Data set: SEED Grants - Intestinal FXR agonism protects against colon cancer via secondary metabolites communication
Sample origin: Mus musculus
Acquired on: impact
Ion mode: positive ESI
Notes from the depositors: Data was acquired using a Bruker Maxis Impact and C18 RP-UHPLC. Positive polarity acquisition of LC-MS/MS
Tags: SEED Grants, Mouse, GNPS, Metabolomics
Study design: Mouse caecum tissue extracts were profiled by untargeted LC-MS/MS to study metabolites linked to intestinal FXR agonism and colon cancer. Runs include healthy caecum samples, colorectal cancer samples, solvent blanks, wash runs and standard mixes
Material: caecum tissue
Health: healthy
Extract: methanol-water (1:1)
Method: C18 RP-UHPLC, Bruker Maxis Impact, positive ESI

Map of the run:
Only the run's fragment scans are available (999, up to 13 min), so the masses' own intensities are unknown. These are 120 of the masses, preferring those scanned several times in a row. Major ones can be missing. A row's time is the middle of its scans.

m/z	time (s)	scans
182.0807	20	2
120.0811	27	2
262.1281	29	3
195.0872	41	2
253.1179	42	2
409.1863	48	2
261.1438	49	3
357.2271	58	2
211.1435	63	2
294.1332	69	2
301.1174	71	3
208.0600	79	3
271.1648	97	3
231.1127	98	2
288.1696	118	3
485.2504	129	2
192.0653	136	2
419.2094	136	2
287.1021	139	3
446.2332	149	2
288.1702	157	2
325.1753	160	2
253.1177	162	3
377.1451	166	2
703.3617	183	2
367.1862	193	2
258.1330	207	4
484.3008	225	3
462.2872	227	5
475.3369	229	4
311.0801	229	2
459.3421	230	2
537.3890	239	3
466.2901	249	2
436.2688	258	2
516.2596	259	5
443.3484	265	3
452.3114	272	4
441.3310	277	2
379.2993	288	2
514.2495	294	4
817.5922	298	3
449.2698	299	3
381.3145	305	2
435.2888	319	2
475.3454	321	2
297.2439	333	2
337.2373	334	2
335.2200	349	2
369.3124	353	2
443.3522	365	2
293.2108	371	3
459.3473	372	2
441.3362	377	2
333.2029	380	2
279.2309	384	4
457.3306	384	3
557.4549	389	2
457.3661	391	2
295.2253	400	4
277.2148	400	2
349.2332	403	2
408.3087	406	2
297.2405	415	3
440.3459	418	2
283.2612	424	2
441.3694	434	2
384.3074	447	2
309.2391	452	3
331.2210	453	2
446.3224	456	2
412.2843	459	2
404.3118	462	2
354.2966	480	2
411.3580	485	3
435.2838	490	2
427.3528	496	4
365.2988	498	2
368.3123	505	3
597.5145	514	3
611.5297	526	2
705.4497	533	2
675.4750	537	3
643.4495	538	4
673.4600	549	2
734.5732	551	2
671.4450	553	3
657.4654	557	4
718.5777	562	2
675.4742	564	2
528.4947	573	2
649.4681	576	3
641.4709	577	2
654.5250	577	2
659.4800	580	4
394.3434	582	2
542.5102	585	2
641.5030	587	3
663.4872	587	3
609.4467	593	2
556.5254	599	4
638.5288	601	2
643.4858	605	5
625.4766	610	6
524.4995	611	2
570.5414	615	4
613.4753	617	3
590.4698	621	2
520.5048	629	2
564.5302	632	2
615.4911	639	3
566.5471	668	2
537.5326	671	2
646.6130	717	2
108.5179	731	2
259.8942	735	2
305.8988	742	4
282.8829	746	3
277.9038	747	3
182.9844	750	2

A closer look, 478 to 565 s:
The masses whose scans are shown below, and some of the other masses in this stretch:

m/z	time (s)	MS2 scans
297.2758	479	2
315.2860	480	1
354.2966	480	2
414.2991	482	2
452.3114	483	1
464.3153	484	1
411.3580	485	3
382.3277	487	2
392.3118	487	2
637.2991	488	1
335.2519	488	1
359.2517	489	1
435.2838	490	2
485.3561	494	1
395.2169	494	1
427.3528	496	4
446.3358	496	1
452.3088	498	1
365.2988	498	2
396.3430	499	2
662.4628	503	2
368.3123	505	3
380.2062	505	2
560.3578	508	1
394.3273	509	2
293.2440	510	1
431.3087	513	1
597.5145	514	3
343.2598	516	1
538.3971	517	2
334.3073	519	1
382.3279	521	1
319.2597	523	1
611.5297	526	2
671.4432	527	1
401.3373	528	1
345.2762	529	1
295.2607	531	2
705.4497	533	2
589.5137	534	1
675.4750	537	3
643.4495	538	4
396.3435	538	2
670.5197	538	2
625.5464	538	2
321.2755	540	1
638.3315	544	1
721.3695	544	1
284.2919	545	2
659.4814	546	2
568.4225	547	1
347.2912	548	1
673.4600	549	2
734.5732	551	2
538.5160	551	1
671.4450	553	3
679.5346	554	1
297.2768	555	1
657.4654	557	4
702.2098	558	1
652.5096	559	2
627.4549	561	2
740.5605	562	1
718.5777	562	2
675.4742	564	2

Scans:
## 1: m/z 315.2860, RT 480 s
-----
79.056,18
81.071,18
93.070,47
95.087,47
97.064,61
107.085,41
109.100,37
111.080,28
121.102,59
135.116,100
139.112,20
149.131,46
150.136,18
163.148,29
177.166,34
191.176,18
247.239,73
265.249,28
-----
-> Likely formula C19H38O3 ([M+H]+, ion C19H39O3+). Confidence 0.86. Likely class: Fatty Acyls.
Assigned peaks:
  81.071: C6H9+
  93.070: C7H9+
  95.087: C7H11+
  97.064: C6H9O+
  107.085: C8H11+
  109.100: C8H13+
  111.080: C7H11O+
  121.102: C9H13+
  135.116: C10H15+
  139.112: C9H15O+
  149.131: C11H17+
  163.148: C12H19+
  247.239: C18H31+
  265.249: C18H33O+

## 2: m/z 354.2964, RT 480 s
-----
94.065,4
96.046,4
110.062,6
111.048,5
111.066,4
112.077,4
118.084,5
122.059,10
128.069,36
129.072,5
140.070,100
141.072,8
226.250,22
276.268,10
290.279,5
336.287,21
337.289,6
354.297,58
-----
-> Composition C21H40NO3+; not identified further. Confidence 0.99.
Assigned peaks:
  94.065: C6H8N+
  122.059: C7H8NO+
  128.069: C6H10NO2+
  140.070: C7H10NO2+
  226.250: C15H32N+
  276.268: C19H34N+ loss of C2H6O3
  336.287: C21H38NO2+ loss of H2O
  354.297: C21H40NO3+ precursor

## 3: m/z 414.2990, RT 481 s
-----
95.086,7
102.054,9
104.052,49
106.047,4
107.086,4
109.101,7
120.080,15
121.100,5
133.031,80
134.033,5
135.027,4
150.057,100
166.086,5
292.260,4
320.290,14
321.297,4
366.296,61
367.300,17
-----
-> Composition C23H44NO3S+; not identified further. Confidence 1.00. Likely class: Carboxylic acids and derivatives.
Assigned peaks:
  95.086: C7H11+
  102.054: C4H8NO2+
  104.052: C4H10NS+
  107.086: C8H11+
  109.101: C8H13+
  120.080: C8H10N+
  121.100: C9H13+
  133.031: C5H9O2S+
  135.027: C8H7S+
  150.057: C5H12NO2S+
  166.086: C9H12NO2+
  292.260: C19H34NO+
  320.290: C21H38NO+ loss of C2H6O2S
  366.296: C22H40NO3+ loss of CH4S

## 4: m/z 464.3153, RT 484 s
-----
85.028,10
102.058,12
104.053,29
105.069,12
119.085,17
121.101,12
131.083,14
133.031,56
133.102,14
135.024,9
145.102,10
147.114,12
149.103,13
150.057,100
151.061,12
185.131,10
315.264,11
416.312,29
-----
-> Likely formula C27H45NO3S ([M+H]+, ion C27H46NO3S+). Confidence 0.94. Likely class: Carboxylic acids and derivatives.
Assigned peaks:
  85.028: C4H5O2+
  104.053: C4H10NS+
  105.069: C8H9+
  119.085: C9H11+
  121.101: C9H13+
  131.083: C10H11+
  133.031: C5H9O2S+
  133.102: C10H13+
  135.024: C8H7S+
  145.102: C11H13+
  150.057: C5H12NO2S+
  185.131: C14H17+
  315.264: C22H35O+
  416.312: C26H42NO3+ loss of CH4S

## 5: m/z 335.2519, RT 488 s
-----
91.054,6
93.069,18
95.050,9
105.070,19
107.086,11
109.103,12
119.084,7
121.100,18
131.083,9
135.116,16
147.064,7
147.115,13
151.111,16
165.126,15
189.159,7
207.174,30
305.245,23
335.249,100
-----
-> Precursor loses CH2O to 305.245.

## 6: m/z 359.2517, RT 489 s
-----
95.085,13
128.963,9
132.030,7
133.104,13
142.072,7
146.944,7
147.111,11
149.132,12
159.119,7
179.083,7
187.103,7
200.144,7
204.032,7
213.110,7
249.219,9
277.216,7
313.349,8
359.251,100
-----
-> Ion formula probably C21H36NaO3+. This ion alone may not settle the call.

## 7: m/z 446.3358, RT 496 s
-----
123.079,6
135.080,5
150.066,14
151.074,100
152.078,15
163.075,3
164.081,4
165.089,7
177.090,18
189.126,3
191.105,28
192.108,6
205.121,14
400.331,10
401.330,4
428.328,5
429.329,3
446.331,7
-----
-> Ranked ion formulas (unconfirmed): C26H44N3O3+ 0.69. Top candidate: [M+H]+ of C26H43N3O3. Assuming C26H44N3O3+: peaks explained: 428.328 C26H42N3O2+, 400.331 C25H42N3O+, 205.121 C13H17O2+, 191.105 C12H15O2+, 177.090 C11H13O2+, 164.081 C8H10N3O+, 151.074 C9H11O2+, 150.066 C7H8N3O+, 135.080 C9H11O+, 123.079 C8H11O+.

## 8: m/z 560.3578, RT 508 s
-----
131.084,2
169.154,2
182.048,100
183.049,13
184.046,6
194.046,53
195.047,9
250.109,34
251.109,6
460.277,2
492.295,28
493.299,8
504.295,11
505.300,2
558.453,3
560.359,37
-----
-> Precursor loses C4H8 to 504.295, C5H8 to 492.295.

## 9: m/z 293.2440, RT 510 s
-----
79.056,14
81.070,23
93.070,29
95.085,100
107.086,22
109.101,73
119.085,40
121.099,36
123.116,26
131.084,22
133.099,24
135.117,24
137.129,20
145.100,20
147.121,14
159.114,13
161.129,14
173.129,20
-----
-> Likely formula C19H32O2 ([M+H]+, ion C19H33O2+). Confidence 0.89. Likely class: Fatty Acyls.
Assigned peaks:
  81.070: C6H9+
  93.070: C7H9+
  95.085: C7H11+
  107.086: C8H11+
  109.101: C8H13+
  119.085: C9H11+
  121.099: C9H13+
  123.116: C9H15+
  131.084: C10H11+
  133.099: C10H13+
  135.117: C10H15+
  145.100: C11H13+

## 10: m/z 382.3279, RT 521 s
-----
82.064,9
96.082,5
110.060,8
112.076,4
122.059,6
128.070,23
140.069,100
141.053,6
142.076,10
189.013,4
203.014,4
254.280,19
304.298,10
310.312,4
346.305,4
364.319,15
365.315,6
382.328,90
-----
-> Ion formula probably C23H44NO3+. A better scan would help confirm this. Confidence 0.74.
Assigned peaks:
  82.064: C5H8N+
  110.060: C6H8NO+
  112.076: C6H10NO+
  122.059: C7H8NO+
  128.070: C6H10NO2+
  140.069: C7H10NO2+
  141.053: C7H9O3+
  304.298: C21H38N+ loss of C2H6O3
  346.305: C23H40NO+ loss of 2 H2O
  364.319: C23H42NO2+ loss of H2O
  382.328: C23H44NO3+ precursor

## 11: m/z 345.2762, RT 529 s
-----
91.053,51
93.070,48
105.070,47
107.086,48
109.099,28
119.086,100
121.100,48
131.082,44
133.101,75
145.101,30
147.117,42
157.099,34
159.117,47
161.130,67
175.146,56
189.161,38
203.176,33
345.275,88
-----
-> Probably FA 22:5 methyl ester, C23H36O2, as [M+H]+. Confidence 0.78.
Assigned peaks:
  91.053: C7H7+
  93.070: C7H9+
  105.070: C8H9+
  107.086: C8H11+
  109.099: C8H13+
  119.086: C9H11+
  121.100: C9H13+
  133.101: C10H13+
  145.101: C11H13+
  147.117: C11H15+
  159.117: C12H15+
  161.130: C12H17+
  175.146: C13H19+
  189.161: C14H21+
  345.275: C23H37O2+ precursor

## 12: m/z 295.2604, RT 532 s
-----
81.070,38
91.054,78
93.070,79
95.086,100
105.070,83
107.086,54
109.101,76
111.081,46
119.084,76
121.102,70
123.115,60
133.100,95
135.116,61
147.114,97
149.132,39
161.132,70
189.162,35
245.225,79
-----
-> Probably FA 18:2 methyl ester, C19H34O2, as [M+H]+. Confidence 0.78.
Assigned peaks:
  81.070: C6H9+
  91.054: C7H7+
  93.070: C7H9+
  95.086: C7H11+
  105.070: C8H9+
  107.086: C8H11+
  109.101: C8H13+
  111.081: C7H11O+
  119.084: C9H11+
  121.102: C9H13+
  123.115: C9H15+
  133.100: C10H13+
  135.116: C10H15+
  149.132: C11H17+
  161.132: C12H17+
  245.225: C18H29+

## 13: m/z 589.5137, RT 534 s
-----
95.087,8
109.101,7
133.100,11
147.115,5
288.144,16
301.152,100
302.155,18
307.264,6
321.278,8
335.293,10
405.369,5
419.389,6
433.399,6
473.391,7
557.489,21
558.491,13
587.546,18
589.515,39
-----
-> Ion formula probably C38H69O4+. Much of the strong signal is not assigned to this ion.

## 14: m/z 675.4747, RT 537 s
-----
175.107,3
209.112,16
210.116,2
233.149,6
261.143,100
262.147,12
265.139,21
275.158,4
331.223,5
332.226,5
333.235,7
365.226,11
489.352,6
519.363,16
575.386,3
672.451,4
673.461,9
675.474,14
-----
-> Ion formula probably C38H68NaO8+. Confidence 0.67.
Assigned peaks:
  209.112: C10H18NaO3+
  233.149: C13H22NaO2+
  261.143: C14H22NaO3+
  275.158: C15H24NaO3+
  333.235: C19H34NaO3+
  675.474: C38H68NaO8+ precursor

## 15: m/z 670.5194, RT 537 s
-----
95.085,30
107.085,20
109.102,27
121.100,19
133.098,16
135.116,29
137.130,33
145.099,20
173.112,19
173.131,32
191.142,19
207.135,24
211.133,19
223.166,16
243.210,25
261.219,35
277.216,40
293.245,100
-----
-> Ion formula probably C38H72NO8+. Confidence 0.59.
Assigned peaks:
  95.085: C7H11+
  107.085: C8H11+
  109.102: C8H13+
  121.100: C9H13+
  135.116: C10H15+
  137.130: C10H17+
  145.099: C11H13+
  173.131: C13H17+
  191.142: C13H19O+
  207.135: C13H19O2+
  211.133: C12H19O3+
  243.210: C18H27+
  261.219: C18H29O+
  277.216: C18H29O2+
  293.245: C19H33O2+
Ranked candidates for C38H68O8 [M+NH4]+:
  CCCCCCCCCCCCC(O)C1CCC(C(O)CCCC2OC(C)(C)OC2CCCCCC(O)CC2=CC(C)OC2=O)O1 (0.23)
  CCCCCCCCCCCCC(O)C1CCC(C(O)CCC2CC(CCCCCC(O)CC3=CC(C)OC3=O)OC(C)(C)O2)O1 (0.18)
  other (0.59)

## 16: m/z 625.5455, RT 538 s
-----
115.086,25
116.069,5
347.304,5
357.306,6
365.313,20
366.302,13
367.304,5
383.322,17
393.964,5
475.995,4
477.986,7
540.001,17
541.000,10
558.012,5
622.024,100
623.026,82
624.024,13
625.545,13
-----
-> Composition C37H73N2O5+; not identified further. Much of the strong signal is not assigned to this ion.

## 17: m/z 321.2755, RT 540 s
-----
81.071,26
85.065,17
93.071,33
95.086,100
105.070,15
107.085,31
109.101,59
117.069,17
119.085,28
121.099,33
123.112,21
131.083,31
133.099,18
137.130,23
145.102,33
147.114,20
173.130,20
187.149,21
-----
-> Likely formula C21H36O2 ([M+H]+, ion C21H37O2+). Confidence 0.86. Likely class: Fatty Acyls.
Assigned peaks:
  81.071: C6H9+
  85.065: C5H9O+
  93.071: C7H9+
  95.086: C7H11+
  105.070: C8H9+
  107.085: C8H11+
  109.101: C8H13+
  117.069: C9H9+
  119.085: C9H11+
  121.099: C9H13+
  131.083: C10H11+
  133.099: C10H13+
  137.130: C10H17+
  145.102: C11H13+
  173.130: C13H17+

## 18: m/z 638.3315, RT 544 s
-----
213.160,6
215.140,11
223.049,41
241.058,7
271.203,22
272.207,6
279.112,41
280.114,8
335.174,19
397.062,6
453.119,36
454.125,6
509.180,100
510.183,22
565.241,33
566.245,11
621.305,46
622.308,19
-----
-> [M+NH4]+ of C33H50O7P2; best candidate, uncertain: CC(C)(C)c1ccc(OP2OCC3(CO2)COP(=O)(Oc2ccc(C(C)(C)C)cc2C(C)(C)C)OC3)c(C(C)(C)C)c1. Confidence 0.54.
Assigned peaks:
  215.140: C15H19O+
  271.203: C19H27O+
  397.062: C17H19O7P2+
  453.119: C21H27O7P2+
  509.180: C25H35O7P2+
  565.241: C29H43O7P2+ loss of C4H11N
  621.305: C33H51O7P2+ loss of NH3
Ranked candidates for C33H50O7P2 [M+NH4]+:
  CC(C)(C)c1ccc(OP2OCC3(CO2)COP(=O)(Oc2ccc(C(C)(C)C)cc2C(C)(C)C)OC3)c(C(C)(C)C)c1 (0.54)
  other (0.46)

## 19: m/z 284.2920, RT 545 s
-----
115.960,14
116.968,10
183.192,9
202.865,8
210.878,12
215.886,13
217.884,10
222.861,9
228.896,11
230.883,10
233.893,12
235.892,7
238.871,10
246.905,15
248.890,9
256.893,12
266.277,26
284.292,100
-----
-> Ion formula probably C18H38NO+. Much of the strong signal is not assigned to this ion.

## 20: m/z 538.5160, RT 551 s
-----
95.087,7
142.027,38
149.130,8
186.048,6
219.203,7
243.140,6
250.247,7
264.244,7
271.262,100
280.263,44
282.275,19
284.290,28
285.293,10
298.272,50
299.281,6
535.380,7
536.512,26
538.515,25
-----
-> Composition C34H68NO3+; not identified further. A better scan would help confirm this. Confidence 0.92.
Assigned peaks:
  95.087: C7H11+
  271.262: C17H35O2+
  280.263: C18H34NO+
  282.275: C18H36NO+
  298.272: C18H36NO2+

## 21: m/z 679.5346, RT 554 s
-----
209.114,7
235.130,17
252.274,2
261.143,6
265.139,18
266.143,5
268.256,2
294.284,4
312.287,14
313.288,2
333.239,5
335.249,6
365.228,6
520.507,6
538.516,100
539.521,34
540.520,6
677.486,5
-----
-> Tentatively the lipid PE-Cer 34:0;O3 (C36H75N2O7P, [M+H]+). Confidence 0.59.
Assigned peaks:
  312.287: C19H38NO2+
  520.507: C34H66NO2+
  538.516: C34H68NO3+

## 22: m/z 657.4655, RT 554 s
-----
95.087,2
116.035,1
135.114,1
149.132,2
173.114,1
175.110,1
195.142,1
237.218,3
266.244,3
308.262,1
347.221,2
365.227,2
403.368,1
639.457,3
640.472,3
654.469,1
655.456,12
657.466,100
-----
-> Precursor loses H2O to 639.457.

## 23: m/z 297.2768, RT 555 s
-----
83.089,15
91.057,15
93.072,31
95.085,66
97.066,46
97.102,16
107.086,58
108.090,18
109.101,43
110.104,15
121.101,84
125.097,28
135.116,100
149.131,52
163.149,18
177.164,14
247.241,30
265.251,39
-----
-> Probably FA 18:1 methyl ester, C19H36O2, as [M+H]+. Confidence 0.72.
Assigned peaks:
  95.085: C7H11+
  97.066: C6H9O+
  97.102: C7H13+
  107.086: C8H11+
  109.101: C8H13+
  121.101: C9H13+
  125.097: C8H13O+
  135.116: C10H15+
  149.131: C11H17+
  163.149: C12H19+
  247.241: C18H31+
  265.251: C18H33O+ loss of CH4O

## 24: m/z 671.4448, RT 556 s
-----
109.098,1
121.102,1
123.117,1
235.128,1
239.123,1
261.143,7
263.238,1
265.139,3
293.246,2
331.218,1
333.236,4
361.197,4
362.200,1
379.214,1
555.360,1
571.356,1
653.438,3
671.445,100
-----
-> Precursor loses H2O to 653.438. Low-mass fragments fit 121.102 C9H13+. Ranked ion formulas (unconfirmed): C38H64NaO8+ 0.11.

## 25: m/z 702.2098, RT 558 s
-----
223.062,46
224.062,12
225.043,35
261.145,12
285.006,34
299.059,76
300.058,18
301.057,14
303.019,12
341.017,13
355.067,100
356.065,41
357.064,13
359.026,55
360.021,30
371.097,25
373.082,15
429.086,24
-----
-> Likely siloxane background ion. Confidence 0.95.

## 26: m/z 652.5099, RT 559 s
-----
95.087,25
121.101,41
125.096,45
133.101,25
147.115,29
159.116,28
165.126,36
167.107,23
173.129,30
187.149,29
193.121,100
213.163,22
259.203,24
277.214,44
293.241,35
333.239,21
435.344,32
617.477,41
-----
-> Precursor loses H2O + NH3 to 617.477. Low-mass fragments fit 95.087 C7H11+.

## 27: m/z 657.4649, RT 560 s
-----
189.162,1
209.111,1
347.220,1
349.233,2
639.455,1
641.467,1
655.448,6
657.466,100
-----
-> Precursor loses H2O to 639.455. Ranked ion formulas (unconfirmed): C35H65N2O9+ 0.28.

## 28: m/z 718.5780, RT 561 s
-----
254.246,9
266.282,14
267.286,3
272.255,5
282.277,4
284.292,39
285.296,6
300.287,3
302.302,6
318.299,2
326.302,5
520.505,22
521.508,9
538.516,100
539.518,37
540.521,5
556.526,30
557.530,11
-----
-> Probably HexCer 34:0;O3, C40H79NO9, as [M+H]+. Confidence 0.76.
Assigned peaks:
  254.246: C16H32NO+
  266.282: C18H36N+
  272.255: C16H34NO2+
  282.277: C18H36NO+
  284.292: C18H38NO+
  302.302: C18H40NO2+
  326.302: C20H40NO2+
  520.505: C34H66NO2+
  538.516: C34H68NO3+
  556.526: C34H70NO4+

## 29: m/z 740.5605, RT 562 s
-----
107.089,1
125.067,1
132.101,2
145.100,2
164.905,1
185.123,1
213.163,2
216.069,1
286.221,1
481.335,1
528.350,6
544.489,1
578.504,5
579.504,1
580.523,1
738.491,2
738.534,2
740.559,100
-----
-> Appears at about the same time as scan 28, and the two masses fit one molecule, C40H79NO9, as [M+H]+ there and [M+Na]+ here. Probably HexCer 34:0;O3, C40H79NO9, as [M+Na]+. A better scan would help confirm this. Confidence 0.71.
Assigned peaks:
  132.101: C6H14NO2+
  216.069: C5H14NO8+
  481.335: C24H49O9+
  528.350: C26H51NNaO8+
  578.504: C34H69NNaO4+
  740.559: C40H79NNaO9+ precursor

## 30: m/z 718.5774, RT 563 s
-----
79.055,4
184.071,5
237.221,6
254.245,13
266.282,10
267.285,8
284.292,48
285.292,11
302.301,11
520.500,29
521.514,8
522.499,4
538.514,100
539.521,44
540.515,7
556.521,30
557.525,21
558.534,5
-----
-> Probably HexCer 34:0;O3, C40H79NO9, as [M+H]+. Confidence 0.74.
Assigned peaks:
  237.221: C16H29O+
  254.245: C16H32NO+
  266.282: C18H36N+
  284.292: C18H38NO+
  302.301: C18H40NO2+
  522.499: C37H64N+
  538.514: C34H68NO3+
  539.521: C38H67O+
  540.515: C37H66NO+
  557.525: C38H69O2+

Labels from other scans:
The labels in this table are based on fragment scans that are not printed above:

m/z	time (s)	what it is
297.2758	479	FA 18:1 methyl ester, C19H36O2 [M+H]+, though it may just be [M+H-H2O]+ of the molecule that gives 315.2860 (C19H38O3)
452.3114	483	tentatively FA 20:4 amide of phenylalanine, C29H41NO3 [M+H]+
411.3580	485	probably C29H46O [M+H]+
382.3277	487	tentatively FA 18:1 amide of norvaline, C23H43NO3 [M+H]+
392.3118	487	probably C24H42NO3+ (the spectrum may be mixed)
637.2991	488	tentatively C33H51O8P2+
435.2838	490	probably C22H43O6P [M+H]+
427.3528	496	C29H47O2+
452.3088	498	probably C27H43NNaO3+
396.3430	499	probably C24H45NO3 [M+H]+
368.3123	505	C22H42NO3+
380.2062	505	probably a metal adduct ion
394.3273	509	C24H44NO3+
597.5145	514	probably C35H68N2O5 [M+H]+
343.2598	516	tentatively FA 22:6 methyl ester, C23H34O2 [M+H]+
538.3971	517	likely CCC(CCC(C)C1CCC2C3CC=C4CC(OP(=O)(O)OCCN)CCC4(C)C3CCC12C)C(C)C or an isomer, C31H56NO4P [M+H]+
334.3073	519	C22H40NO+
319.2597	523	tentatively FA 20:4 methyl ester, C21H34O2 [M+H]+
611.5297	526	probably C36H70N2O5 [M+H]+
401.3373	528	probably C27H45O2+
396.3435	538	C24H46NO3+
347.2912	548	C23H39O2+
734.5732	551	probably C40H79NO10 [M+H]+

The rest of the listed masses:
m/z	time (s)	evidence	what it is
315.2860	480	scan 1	probably C19H38O3 [M+H]+
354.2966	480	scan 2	C21H40NO3+
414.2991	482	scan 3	C23H44NO3S+
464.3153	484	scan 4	probably C27H45NO3S [M+H]+
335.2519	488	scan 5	unknown
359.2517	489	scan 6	tentatively C21H36NaO3+
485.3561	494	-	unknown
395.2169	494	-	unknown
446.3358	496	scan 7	unknown
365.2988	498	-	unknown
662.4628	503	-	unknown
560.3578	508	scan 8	unknown
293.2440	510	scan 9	probably C19H32O2 [M+H]+
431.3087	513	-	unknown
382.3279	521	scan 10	tentatively C23H44NO3+
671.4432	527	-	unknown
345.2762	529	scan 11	likely FA 22:5 methyl ester, C23H36O2 [M+H]+
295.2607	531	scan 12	likely FA 18:2 methyl ester, C19H34O2 [M+H]+
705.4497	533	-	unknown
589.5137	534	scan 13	tentatively C38H69O4+ (the spectrum may be mixed)
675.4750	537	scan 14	tentatively C38H68NaO8+
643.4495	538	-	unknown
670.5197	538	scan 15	tentatively C38H72NO8+
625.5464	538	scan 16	probably C37H73N2O5+ (the spectrum may be mixed)
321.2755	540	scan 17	probably C21H36O2 [M+H]+
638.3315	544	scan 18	tentatively CC(C)(C)c1ccc(OP2OCC3(CO2)COP(=O)(Oc2ccc(C(C)(C)C)cc2C(C)(C)C)OC3)c(C(C)(C)C)c1, C33H50O7P2 [M+NH4]+, usually a lab contaminant
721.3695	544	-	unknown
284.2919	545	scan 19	tentatively C18H38NO+ (the spectrum may be mixed)
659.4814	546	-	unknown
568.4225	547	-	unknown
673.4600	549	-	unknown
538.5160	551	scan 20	probably C34H68NO3+
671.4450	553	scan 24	unknown
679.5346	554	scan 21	tentatively PE-Cer 34:0;O3, C36H75N2O7P [M+H]+
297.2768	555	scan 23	likely FA 18:1 methyl ester, C19H36O2 [M+H]+
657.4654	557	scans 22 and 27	unknown
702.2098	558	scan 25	probably a siloxane background ion
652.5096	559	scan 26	unknown
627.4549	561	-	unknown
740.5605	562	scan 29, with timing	probably [M+Na]+ of the molecule that gives 718.5777 (likely HexCer 34:0;O3)
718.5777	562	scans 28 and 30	likely HexCer 34:0;O3, C40H79NO9 [M+H]+
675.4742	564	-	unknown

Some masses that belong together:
- At 562 s, 2 masses probably come from one molecule, likely HexCer 34:0;O3 (C40H79NO9): 718.5777 [M+H]+ and 740.5605 [M+Na]+.